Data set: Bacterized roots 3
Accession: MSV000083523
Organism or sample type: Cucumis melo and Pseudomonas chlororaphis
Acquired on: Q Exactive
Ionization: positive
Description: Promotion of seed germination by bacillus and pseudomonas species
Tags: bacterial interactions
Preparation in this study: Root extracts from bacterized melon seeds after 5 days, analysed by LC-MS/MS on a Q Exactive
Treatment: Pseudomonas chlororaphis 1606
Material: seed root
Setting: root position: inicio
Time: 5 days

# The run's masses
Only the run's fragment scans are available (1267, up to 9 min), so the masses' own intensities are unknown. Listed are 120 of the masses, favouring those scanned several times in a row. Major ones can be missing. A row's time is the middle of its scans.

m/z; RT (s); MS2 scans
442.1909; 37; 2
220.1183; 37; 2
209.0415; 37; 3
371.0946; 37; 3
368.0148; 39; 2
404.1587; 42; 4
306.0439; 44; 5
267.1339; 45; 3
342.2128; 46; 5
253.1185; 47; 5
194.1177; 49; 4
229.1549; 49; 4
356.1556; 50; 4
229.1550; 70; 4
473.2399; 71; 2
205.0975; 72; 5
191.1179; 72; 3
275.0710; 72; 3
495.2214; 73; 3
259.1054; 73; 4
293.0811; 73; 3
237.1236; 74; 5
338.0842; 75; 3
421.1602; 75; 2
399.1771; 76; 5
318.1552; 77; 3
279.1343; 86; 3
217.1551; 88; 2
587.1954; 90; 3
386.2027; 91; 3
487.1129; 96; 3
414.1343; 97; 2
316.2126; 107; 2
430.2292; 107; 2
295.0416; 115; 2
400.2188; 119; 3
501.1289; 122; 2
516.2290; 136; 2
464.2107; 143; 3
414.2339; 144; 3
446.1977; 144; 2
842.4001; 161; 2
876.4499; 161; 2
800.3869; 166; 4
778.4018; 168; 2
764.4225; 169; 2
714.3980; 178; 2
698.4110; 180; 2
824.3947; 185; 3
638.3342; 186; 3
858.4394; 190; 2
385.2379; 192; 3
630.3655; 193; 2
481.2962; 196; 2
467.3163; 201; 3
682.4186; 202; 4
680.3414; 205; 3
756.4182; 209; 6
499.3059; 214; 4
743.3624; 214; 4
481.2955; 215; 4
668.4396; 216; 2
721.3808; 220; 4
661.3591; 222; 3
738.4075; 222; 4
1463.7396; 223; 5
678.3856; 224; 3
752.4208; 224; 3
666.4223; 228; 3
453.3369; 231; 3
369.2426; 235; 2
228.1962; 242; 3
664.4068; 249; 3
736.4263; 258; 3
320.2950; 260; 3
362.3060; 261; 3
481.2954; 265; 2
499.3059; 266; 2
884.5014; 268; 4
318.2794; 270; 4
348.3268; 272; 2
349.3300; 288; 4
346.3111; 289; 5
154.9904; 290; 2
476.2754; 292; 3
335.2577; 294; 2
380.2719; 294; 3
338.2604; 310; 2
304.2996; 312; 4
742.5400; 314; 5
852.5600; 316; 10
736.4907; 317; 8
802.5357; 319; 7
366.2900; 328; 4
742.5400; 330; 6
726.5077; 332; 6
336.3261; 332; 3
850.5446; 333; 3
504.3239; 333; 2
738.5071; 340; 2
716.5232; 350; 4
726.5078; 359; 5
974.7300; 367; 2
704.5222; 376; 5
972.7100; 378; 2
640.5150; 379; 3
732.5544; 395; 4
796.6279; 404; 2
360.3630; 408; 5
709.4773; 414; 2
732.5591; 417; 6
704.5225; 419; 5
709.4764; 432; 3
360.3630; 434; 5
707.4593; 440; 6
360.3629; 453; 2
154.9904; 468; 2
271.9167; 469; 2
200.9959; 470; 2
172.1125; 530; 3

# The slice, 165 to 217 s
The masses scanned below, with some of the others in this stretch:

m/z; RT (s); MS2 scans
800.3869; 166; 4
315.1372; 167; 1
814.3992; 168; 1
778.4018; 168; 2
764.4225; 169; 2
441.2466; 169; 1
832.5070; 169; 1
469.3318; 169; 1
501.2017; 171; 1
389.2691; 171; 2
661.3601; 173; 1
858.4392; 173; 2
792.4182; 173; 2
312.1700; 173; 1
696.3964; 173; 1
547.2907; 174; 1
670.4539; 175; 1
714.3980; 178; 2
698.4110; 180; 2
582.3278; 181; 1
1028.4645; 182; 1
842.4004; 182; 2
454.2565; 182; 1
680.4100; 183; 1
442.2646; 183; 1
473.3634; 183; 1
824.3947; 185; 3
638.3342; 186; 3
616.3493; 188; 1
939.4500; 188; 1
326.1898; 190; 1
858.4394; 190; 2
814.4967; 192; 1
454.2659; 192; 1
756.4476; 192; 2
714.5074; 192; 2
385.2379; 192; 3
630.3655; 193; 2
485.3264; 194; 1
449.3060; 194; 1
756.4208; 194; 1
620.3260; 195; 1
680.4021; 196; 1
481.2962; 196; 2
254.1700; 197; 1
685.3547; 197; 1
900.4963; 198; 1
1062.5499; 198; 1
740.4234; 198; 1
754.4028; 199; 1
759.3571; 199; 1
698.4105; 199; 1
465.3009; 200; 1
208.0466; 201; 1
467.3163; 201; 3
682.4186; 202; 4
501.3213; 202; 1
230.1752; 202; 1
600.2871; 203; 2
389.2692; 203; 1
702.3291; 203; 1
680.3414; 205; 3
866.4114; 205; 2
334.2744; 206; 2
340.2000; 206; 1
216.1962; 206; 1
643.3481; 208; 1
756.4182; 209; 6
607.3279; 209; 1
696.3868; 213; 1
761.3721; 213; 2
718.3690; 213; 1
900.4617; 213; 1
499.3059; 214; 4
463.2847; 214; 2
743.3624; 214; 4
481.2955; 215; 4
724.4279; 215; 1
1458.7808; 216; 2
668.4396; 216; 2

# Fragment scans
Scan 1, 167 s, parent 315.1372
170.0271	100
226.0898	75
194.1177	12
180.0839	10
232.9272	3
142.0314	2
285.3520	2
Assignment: Ranked ion formulas (unconfirmed): C14H23N2O4S+, score 0.60. Top candidate: [M+H]+ of C14H22N2O4S. Assuming C14H23N2O4S+: fragments: 226.0898 C11H16NO2S+, 194.1177 C11H16NO2+, 180.0839 C10H14NS+, 170.0271 C7H8NO2S+. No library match.

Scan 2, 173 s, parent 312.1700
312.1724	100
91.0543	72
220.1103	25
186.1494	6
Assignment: By mass alone: 91.0543 C7H7+. Ranked ion formulas (unconfirmed): C14H28NNaO3P+, score 0.09. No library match.

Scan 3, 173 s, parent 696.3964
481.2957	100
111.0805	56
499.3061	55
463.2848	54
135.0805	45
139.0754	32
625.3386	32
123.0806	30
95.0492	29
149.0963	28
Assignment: C36H58NO12+; most likely C36H54O12 as [M+NH4]+. No structure assigned. (p = 0.99). Likely class: Steroids and steroid derivatives.
Assigned peaks: 625.3386 = C36H49O9+; 499.3061 = C30H43O6+; 149.0963 = C10H13O+; 139.0754 = C8H11O2+; 135.0805 = C9H11O+; 123.0806 = C8H11O+; 111.0805 = C7H11O+; 95.0492 = C6H7O+
Ranked candidates for C36H54O12 [M+NH4]+: arvenin III, CC(C)(O)C=CC(=O)C(C)(O)C1C(O)CC2(C)C3CC=C4C(CC(OC5OC(CO)C(O)C(O)C5O)C(=O)C4(C)C)C3(C)C(=O)CC12C, p=0.12; something else, p=0.88

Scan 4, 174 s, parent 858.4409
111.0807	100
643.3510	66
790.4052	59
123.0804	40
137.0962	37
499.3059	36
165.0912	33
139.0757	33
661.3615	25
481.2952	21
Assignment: By mass alone: 139.0757 C8H11O2+, 137.0962 C9H13O+, 123.0804 C8H11O+, 111.0807 C7H11O+. No formula scored well. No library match.

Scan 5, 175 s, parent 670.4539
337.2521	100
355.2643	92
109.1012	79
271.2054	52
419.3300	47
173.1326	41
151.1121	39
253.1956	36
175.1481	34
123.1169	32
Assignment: C36H64NO10+; most likely C36H60O10 as [M+NH4]+. No structure assigned. This scan alone may not settle the call. (p = 0.81).
Assigned peaks: 355.2643 = C24H35O2+; 337.2521 = C24H33O+; 271.2054 = C19H27O+; 253.1956 = C19H25+; 175.1481 = C13H19+; 173.1326 = C13H17+; 151.1121 = C10H15O+; 123.1169 = C9H15+; 109.1012 = C8H13+

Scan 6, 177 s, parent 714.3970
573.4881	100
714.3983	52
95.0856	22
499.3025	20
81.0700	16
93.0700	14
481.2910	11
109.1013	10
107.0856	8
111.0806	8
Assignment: By mass alone: 111.0806 C7H11O+, 109.1013 C8H13+, 107.0856 C8H11+, 95.0856 C7H11+, 93.0700 C7H9+, 81.0700 C6H9+. No formula scored well. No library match.

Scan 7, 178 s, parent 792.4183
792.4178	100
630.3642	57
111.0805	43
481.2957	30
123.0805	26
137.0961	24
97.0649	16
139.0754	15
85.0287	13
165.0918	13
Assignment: Precursor loses C6H10O5 to 630.3642. By mass alone: 165.0918 C10H13O2+, 137.0961 C9H13O+, 123.0805 C8H11O+, 111.0805 C7H11O+, 97.0649 C6H9O+, 85.0287 C4H5O2+. No formula scored well. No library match.

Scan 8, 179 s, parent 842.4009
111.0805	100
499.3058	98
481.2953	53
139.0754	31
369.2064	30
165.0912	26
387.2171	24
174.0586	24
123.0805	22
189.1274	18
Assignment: Tentative composition C41H64NO15S+. (p = 0.69).
Assigned peaks: 499.3058 = C30H43O6+; 481.2953 = C30H41O5+; 387.2171 = C23H31O5+; 369.2064 = C23H29O4+; 189.1274 = C13H17O+; 174.0586 = C7H12NO2S+; 165.0912 = C10H13O2+; 139.0754 = C8H11O2+; 123.0805 = C8H11O+; 111.0805 = C7H11O+

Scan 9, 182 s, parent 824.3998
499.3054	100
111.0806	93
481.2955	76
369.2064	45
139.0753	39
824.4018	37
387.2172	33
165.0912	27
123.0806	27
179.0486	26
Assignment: Tentative composition C40H62N3O13S+. (p = 0.52).
Assigned peaks: 824.4018 = C40H62N3O13S+ (precursor); 165.0912 = C10H13O2+; 139.0753 = C8H11O2+; 123.0806 = C8H11O+; 111.0806 = C7H11O+

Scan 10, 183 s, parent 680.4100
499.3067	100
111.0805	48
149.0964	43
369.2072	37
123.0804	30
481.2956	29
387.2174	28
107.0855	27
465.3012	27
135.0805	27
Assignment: By mass alone: 149.0964 C10H13O+, 135.0805 C9H11O+, 123.0804 C8H11O+, 111.0805 C7H11O+, 107.0855 C8H11+. No formula scored well. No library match.

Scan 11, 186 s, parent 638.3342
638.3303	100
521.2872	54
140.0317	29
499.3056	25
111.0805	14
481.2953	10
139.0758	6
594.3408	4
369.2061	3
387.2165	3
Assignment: By mass alone: 139.0758 C8H11O2+, 111.0805 C7H11O+. No formula scored well. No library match.

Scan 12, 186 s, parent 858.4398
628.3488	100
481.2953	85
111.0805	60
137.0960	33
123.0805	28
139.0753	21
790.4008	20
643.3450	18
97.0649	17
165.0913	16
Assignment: By mass alone: 137.0960 C9H13O+, 123.0805 C8H11O+, 111.0805 C7H11O+, 97.0649 C6H9O+. No formula scored well. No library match.

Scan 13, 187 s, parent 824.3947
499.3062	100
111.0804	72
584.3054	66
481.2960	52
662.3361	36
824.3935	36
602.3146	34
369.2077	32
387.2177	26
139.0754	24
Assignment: By mass alone: 111.0804 C7H11O+. No formula scored well. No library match.

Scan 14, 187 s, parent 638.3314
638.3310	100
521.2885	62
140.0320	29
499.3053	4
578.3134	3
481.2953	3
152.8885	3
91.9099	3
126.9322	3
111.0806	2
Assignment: Ranked ion formulas (unconfirmed): C34H49NNaO9+, score 0.08. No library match.

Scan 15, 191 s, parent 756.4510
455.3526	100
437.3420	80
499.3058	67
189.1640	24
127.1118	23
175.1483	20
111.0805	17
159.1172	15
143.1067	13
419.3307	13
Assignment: By mass alone: 159.1172 C12H15+, 143.1067 C8H15O2+, 127.1118 C8H15O+, 111.0805 C7H11O+. No formula scored well. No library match.

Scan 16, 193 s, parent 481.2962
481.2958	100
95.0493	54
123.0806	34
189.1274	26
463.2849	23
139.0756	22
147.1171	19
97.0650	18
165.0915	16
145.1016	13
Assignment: The ion is C30H41O5+. (p = 1.00).
Assigned peaks: 481.2958 = C30H41O5+ (precursor); 463.2849 = C30H39O4+; 189.1274 = C13H17O+; 165.0915 = C10H13O2+; 147.1171 = C11H15+; 145.1016 = C11H13+; 139.0756 = C8H11O2+; 123.0806 = C8H11O+; 97.0650 = C6H9O+; 95.0493 = C6H7O+

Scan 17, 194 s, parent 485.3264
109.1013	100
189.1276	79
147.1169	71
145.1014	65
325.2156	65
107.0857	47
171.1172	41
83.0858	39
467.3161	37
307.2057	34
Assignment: The ion is C30H45O5+. (p = 1.00). Likely class: Steroids and steroid derivatives.
Assigned peaks: 467.3161 = C30H43O4+; 325.2156 = C22H29O2+; 307.2057 = C22H27O+; 189.1276 = C13H17O+; 171.1172 = C13H15+; 147.1169 = C11H15+; 145.1014 = C11H13+; 109.1013 = C8H13+; 107.0857 = C8H11+; 83.0858 = C6H11+

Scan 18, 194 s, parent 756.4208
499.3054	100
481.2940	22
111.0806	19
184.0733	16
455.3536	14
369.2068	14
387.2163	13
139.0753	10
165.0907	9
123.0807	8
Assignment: C38H62NO14+; most likely C38H58O14 as [M+NH4]+. No structure assigned. (p = 0.71).
Assigned peaks: 499.3054 = C30H43O6+; 455.3536 = C30H47O3+; 387.2163 = C23H31O5+; 369.2068 = C23H29O4+; 165.0907 = C10H13O2+; 139.0753 = C8H11O2+; 123.0807 = C8H11O+; 111.0806 = C7H11O+
Ranked candidates for C38H58O14 [M+NH4]+: CC(=O)OC(C)(C)C=CC(=O)C(C)(O)C1C(O)CC2(C)C3C(O)C=C4C(CC(OC5OC(CO)C(O)C(O)C5O)C(O)C4(C)C)C3(C)C(=O)CC12C (in silico), p=0.10; something else, p=0.90

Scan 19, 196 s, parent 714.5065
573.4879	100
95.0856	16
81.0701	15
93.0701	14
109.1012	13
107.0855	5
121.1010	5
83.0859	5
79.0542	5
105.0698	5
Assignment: Level 3: PE 34:3 | C39H72NO8P | [M+H]+.
Assigned peaks: 573.4879 = C37H65O4+; 121.1010 = C9H13+; 109.1012 = C8H13+; 107.0855 = C8H11+; 105.0698 = C8H9+; 95.0856 = C7H11+; 93.0701 = C7H9+; 83.0859 = C6H11+; 81.0701 = C6H9+; 79.0542 = C6H7+

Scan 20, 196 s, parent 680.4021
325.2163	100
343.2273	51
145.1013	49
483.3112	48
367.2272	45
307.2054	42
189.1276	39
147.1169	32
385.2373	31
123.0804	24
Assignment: C36H58NO11+; most likely C36H54O11 as [M+NH4]+. No structure assigned. (p = 0.93). Likely class: Steroids and steroid derivatives.
Assigned peaks: 483.3112 = C30H43O5+; 385.2373 = C24H33O4+; 367.2272 = C24H31O3+; 343.2273 = C22H31O3+; 325.2163 = C22H29O2+; 307.2054 = C22H27O+; 189.1276 = C13H17O+; 147.1169 = C11H15+; 145.1013 = C11H13+; 123.0804 = C8H11O+

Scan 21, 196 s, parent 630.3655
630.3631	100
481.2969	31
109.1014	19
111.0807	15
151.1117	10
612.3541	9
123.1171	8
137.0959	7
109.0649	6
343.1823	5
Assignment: Precursor loses H2O to 612.3541. By mass alone: 151.1117 C10H15O+, 137.0959 C9H13O+, 123.1171 C9H15+, 111.0807 C7H11O+, 109.1014 C8H13+, 109.0649 C7H9O+. No formula scored well. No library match.

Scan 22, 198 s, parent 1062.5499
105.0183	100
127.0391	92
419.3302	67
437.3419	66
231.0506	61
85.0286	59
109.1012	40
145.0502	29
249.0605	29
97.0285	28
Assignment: C51H84NO22+; most likely C51H80O22 as [M+NH4]+. No structure assigned. (p = 0.98). Likely class: Prenol lipids.
Assigned peaks: 437.3419 = C30H45O2+; 419.3302 = C30H43O+; 249.0605 = C9H13O8+; 231.0506 = C9H11O7+; 145.0502 = C6H9O4+; 127.0391 = C6H7O3+; 109.1012 = C8H13+; 105.0183 = C3H5O4+; 97.0285 = C5H5O2+; 85.0286 = C4H5O2+

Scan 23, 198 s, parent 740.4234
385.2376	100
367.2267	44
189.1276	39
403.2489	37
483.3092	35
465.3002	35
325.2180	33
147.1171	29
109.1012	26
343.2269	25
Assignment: C38H62NO13+; most likely C38H58O13 as [M+NH4]+. No structure assigned. (p = 0.92).
Assigned peaks: 483.3092 = C30H43O5+; 403.2489 = C24H35O5+; 385.2376 = C24H33O4+; 367.2267 = C24H31O3+; 343.2269 = C22H31O3+; 189.1276 = C13H17O+; 147.1171 = C11H15+; 109.1012 = C8H13+
Ranked candidates for C38H58O13 [M+NH4]+: CC(=O)OC(C)(C)C=CC(O)C(C)(O)C1C(O)CC2(C)C3CC=C4C(CC(OC5OC(CO)C(O)C(O)C5O)C(=O)C4(C)C)C3(C)C(=O)CC12C (in silico), p=0.14; something else, p=0.86

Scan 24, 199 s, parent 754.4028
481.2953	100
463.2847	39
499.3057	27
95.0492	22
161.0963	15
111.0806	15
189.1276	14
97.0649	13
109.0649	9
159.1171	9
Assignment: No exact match. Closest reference: Cucurbitacin B 2-O-beta-D-glucoside, CC(=O)OC(C)(C)C=CC(=O)C(C)(O)C1C(O)CC2(C)C3CC=C4C(CC(OC5OC(CO)C(O)C(O)C5O)C(=O)C4(C)C)C3(C)C(=O)CC12C ([M+NH4]+ 738.4059), shifted by +15.9949 (+O). Ion C38H60NO14+, neutral C38H56O14. The formula is firmer than the structure.
Assigned peaks: 499.3057 = C30H43O6+; 481.2953 = C30H41O5+; 189.1276 = C13H17O+; 161.0963 = C11H13O+; 159.1171 = C12H15+; 111.0806 = C7H11O+; 109.0649 = C7H9O+; 97.0649 = C6H9O+; 95.0492 = C6H7O+

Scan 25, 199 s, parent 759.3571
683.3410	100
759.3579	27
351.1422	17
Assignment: Elutes with scan 24, and together they fit one molecule, C38H56O14, as [M+NH4]+ there and [M+Na]+ here. That would make the ion C38H56NaO14+.
Assigned peaks: 759.3579 = C38H56NaO14+ (precursor); 351.1422 = C16H24NaO7+
Ranked candidates for C38H56O14 [M+Na]+: CC(=O)OC(C)(C)C=CC(=O)C(C)(O)C1C(O)CC2(C)C3CC=C4C(CC(OC5OC(CO)C(O)C(O)C5O)C(=O)C4(C)C)C3(CO)C(=O)CC12C, p=0.06; CC(C)(C=CC(=O)C(C)(O)C1C(O)CC2(C)C3CC=C4C(CC(OC5OC(CO)C(O)C(O)C5O)C(=O)C4(C)C)C3(C)C(=O)CC12C)OC(=O)CO (in silico), p=0.04; something else, p=0.90

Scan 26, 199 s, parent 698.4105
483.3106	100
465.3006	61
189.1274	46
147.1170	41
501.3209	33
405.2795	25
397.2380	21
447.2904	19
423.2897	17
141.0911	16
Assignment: The ion is C36H60NO12+.

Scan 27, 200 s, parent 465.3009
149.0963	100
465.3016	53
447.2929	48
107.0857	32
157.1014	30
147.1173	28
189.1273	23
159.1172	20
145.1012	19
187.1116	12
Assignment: The ion is C30H41O4+. (p = 1.00).
Assigned peaks: 465.3016 = C30H41O4+ (precursor); 189.1273 = C13H17O+; 187.1116 = C13H15O+; 159.1172 = C12H15+; 157.1014 = C12H13+; 149.0963 = C10H13O+; 147.1173 = C11H15+; 145.1012 = C11H13+; 107.0857 = C8H11+

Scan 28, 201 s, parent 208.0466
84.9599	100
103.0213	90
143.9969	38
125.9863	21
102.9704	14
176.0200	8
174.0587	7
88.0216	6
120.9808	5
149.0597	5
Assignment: Tentative composition C7H14NO2S2+. This spectrum alone may not be enough to confirm it. Much of the strong signal is not assigned to this ion.

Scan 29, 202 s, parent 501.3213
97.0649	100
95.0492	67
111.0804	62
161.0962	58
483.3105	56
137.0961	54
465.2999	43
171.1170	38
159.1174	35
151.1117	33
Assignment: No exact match. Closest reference: 3-Epi-Isocucurbitacin D, CC(C)(O)C=CC(=O)C(C)(O)C1C(O)CC2(C)C3CC=C4C(CC(=O)C(O)C4(C)C)C3(C)C(=O)CC12C ([M+H-H2O]+ 499.3054), shifted by +2.0157 (+H2). Ion formula C30H45O6+. The formula is firmer than the structure.
Assigned peaks: 483.3105 = C30H43O5+; 465.2999 = C30H41O4+; 171.1170 = C13H15+; 161.0962 = C11H13O+; 159.1174 = C12H15+; 151.1117 = C10H15O+; 137.0961 = C9H13O+; 111.0804 = C7H11O+; 97.0649 = C6H9O+; 95.0492 = C6H7O+

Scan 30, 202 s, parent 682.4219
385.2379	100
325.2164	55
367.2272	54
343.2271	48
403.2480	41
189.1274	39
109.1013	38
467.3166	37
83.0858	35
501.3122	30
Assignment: By mass alone: 109.1013 C8H13+, 83.0858 C6H11+. Ranked ion formulas (unconfirmed): C42H56N3O5+, score 0.10. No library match.

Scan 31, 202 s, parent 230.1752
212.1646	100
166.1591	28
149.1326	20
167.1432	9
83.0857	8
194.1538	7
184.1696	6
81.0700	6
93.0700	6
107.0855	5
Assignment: C12H24NO3+; most likely C12H23NO3 as [M+H]+. No structure assigned. (p = 0.98). Likely class: Fatty Acyls.
Assigned peaks: 212.1646 = C12H22NO2+; 194.1538 = C12H20NO+; 184.1696 = C11H22NO+; 167.1432 = C11H19O+; 166.1591 = C11H20N+; 149.1326 = C11H17+; 107.0855 = C8H11+; 93.0700 = C7H9+; 83.0857 = C6H11+; 81.0700 = C6H9+
Ranked candidates for C12H23NO3 [M+H]+: 12-amino-12-oxododecanoic acid, NC(=O)CCCCCCCCCCC(=O)O (in silico), p=0.21; something else, p=0.79

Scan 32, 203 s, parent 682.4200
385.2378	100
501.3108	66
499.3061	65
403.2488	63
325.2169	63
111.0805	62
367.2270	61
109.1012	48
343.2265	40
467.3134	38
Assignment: The ion is C36H60NO11+. This scan alone may not settle the call. (p = 0.93).
Assigned peaks: 501.3108 = C29H43NO6+•; 403.2488 = C24H35O5+; 385.2378 = C24H33O4+; 367.2270 = C24H31O3+; 343.2265 = C22H31O3+; 325.2169 = C22H29O2+; 111.0805 = C7H11O+; 109.1012 = C8H13+

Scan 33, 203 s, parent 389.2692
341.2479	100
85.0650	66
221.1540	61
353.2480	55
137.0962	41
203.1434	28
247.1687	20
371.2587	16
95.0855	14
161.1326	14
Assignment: The ion is C24H37O4+. (p = 0.97).
Assigned peaks: 371.2587 = C24H35O3+; 353.2480 = C24H33O2+; 341.2479 = C23H33O2+; 247.1687 = C16H23O2+; 221.1540 = C14H21O2+; 203.1434 = C14H19O+; 161.1326 = C12H17+; 137.0962 = C9H13O+; 95.0855 = C7H11+; 85.0650 = C5H9O+

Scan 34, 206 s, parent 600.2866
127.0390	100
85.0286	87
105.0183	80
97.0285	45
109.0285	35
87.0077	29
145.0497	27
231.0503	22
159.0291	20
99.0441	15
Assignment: C25H46NO15+; most likely C25H42O15 as [M+NH4]+. No structure assigned. (p = 0.99).
Assigned peaks: 231.0503 = C9H11O7+; 159.0291 = C6H7O5+; 145.0497 = C6H9O4+; 127.0390 = C6H7O3+; 109.0285 = C6H5O2+; 105.0183 = C3H5O4+; 99.0441 = C5H7O2+; 97.0285 = C5H5O2+; 87.0077 = C3H3O3+; 85.0286 = C4H5O2+

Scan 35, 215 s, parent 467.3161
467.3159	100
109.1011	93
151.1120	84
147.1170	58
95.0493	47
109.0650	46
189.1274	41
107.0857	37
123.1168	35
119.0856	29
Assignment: Level 3: related to the [M+H-2H2O]+ ion of 3-Epi-Isocucurbitacin D, CC(C)(O)C=CC(=O)C(C)(O)C1C(O)CC2(C)C3CC=C4C(CC(=O)C(O)C4(C)C)C3(C)C(=O)CC12C, with +H2 -O (-13.9793 Da). That gives C30H43O4+. Reads as a carbonyl reduced to CH2. The scaffold is a hypothesis.
Assigned peaks: 467.3159 = C30H43O4+ (precursor); 189.1274 = C13H17O+; 151.1120 = C10H15O+; 147.1170 = C11H15+; 123.1168 = C9H15+; 119.0856 = C9H11+; 109.1011 = C8H13+; 109.0650 = C7H9O+; 107.0857 = C8H11+; 95.0493 = C6H7O+

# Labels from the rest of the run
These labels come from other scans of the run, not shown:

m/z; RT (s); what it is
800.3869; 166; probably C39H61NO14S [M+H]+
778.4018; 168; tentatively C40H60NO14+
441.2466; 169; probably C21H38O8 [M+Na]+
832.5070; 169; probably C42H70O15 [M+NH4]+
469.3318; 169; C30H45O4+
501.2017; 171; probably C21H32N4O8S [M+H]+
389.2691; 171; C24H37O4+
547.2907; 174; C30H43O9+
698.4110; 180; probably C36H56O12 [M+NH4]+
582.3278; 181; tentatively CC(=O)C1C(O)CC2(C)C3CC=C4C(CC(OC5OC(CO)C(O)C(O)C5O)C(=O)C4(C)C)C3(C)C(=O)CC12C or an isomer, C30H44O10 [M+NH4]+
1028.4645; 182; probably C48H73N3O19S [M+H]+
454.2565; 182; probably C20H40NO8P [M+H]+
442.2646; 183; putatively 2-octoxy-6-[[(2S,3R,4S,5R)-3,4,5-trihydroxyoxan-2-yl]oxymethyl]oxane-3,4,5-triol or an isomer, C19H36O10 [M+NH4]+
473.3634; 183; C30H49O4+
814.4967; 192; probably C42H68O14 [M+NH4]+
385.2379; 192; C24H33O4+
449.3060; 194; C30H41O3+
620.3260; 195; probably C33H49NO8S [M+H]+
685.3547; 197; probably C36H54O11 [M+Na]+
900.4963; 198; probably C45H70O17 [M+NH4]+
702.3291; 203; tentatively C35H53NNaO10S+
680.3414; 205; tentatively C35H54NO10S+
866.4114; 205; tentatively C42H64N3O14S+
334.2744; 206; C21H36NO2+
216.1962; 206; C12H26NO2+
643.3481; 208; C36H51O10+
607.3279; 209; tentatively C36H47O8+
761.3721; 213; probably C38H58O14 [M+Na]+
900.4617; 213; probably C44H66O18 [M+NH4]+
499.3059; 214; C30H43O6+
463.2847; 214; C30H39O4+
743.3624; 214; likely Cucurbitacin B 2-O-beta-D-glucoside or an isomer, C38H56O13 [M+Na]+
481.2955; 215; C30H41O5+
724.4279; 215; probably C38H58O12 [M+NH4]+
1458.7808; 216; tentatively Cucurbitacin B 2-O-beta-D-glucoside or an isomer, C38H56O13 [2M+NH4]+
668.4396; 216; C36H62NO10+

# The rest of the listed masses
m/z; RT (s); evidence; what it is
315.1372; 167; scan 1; not assigned
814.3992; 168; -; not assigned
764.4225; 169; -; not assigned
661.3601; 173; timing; probably [M+H-H2O]+ of the molecule that gives 696.3964 (C36H54O12)
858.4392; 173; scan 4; not assigned
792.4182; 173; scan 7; not assigned
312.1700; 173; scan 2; not assigned
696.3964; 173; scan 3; probably C36H54O12 [M+NH4]+
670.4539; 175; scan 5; probably C36H60O10 [M+NH4]+
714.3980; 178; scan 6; not assigned
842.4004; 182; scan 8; tentatively C41H64NO15S+
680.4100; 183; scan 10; not assigned
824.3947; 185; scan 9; tentatively C40H62N3O13S+
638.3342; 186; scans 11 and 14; not assigned
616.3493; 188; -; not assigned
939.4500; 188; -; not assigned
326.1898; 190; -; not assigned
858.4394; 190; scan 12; not assigned
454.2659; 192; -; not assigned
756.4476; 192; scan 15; not assigned
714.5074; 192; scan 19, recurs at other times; PE 34:3, C39H72NO8P [M+H]+ (perhaps background, or a peak's tail)
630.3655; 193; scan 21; not assigned
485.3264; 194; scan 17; C30H45O5+
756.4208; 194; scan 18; probably C38H58O14 [M+NH4]+
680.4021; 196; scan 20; probably C36H54O11 [M+NH4]+
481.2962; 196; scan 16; C30H41O5+
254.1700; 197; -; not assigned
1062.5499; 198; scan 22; probably C51H80O22 [M+NH4]+
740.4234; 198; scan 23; probably C38H58O13 [M+NH4]+
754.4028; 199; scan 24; probably C38H56O14 [M+NH4]+
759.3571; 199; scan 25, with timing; probably [M+Na]+ of the molecule that gives 754.4028 (C38H56O14)
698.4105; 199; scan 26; probably C36H60NO12+
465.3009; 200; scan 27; C30H41O4+
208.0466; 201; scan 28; tentatively C7H14NO2S2+ (the spectrum may be mixed)
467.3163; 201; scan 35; C30H43O4+
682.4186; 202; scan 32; probably C36H60NO11+
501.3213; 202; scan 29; C30H45O6+
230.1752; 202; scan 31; probably C12H23NO3 [M+H]+
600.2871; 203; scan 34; probably C25H42O15 [M+NH4]+
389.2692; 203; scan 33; C24H37O4+
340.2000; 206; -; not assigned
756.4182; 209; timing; probably [M+NH4]+ of the molecule that gives 761.3721 (C38H58O14)
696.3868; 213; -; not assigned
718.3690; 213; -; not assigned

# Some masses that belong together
- At 173 s, 2 masses probably come from one molecule, C36H54O12: 696.3964 [M+NH4]+ and 661.3601 [M+H-H2O]+.
- At 199 s, 2 masses probably come from one molecule, C38H56O14: 754.4028 [M+NH4]+ and 759.3571 [M+Na]+.
- At 213 s, 2 masses probably come from one molecule, C38H58O14: 761.3721 [M+Na]+ and 756.4182 [M+NH4]+.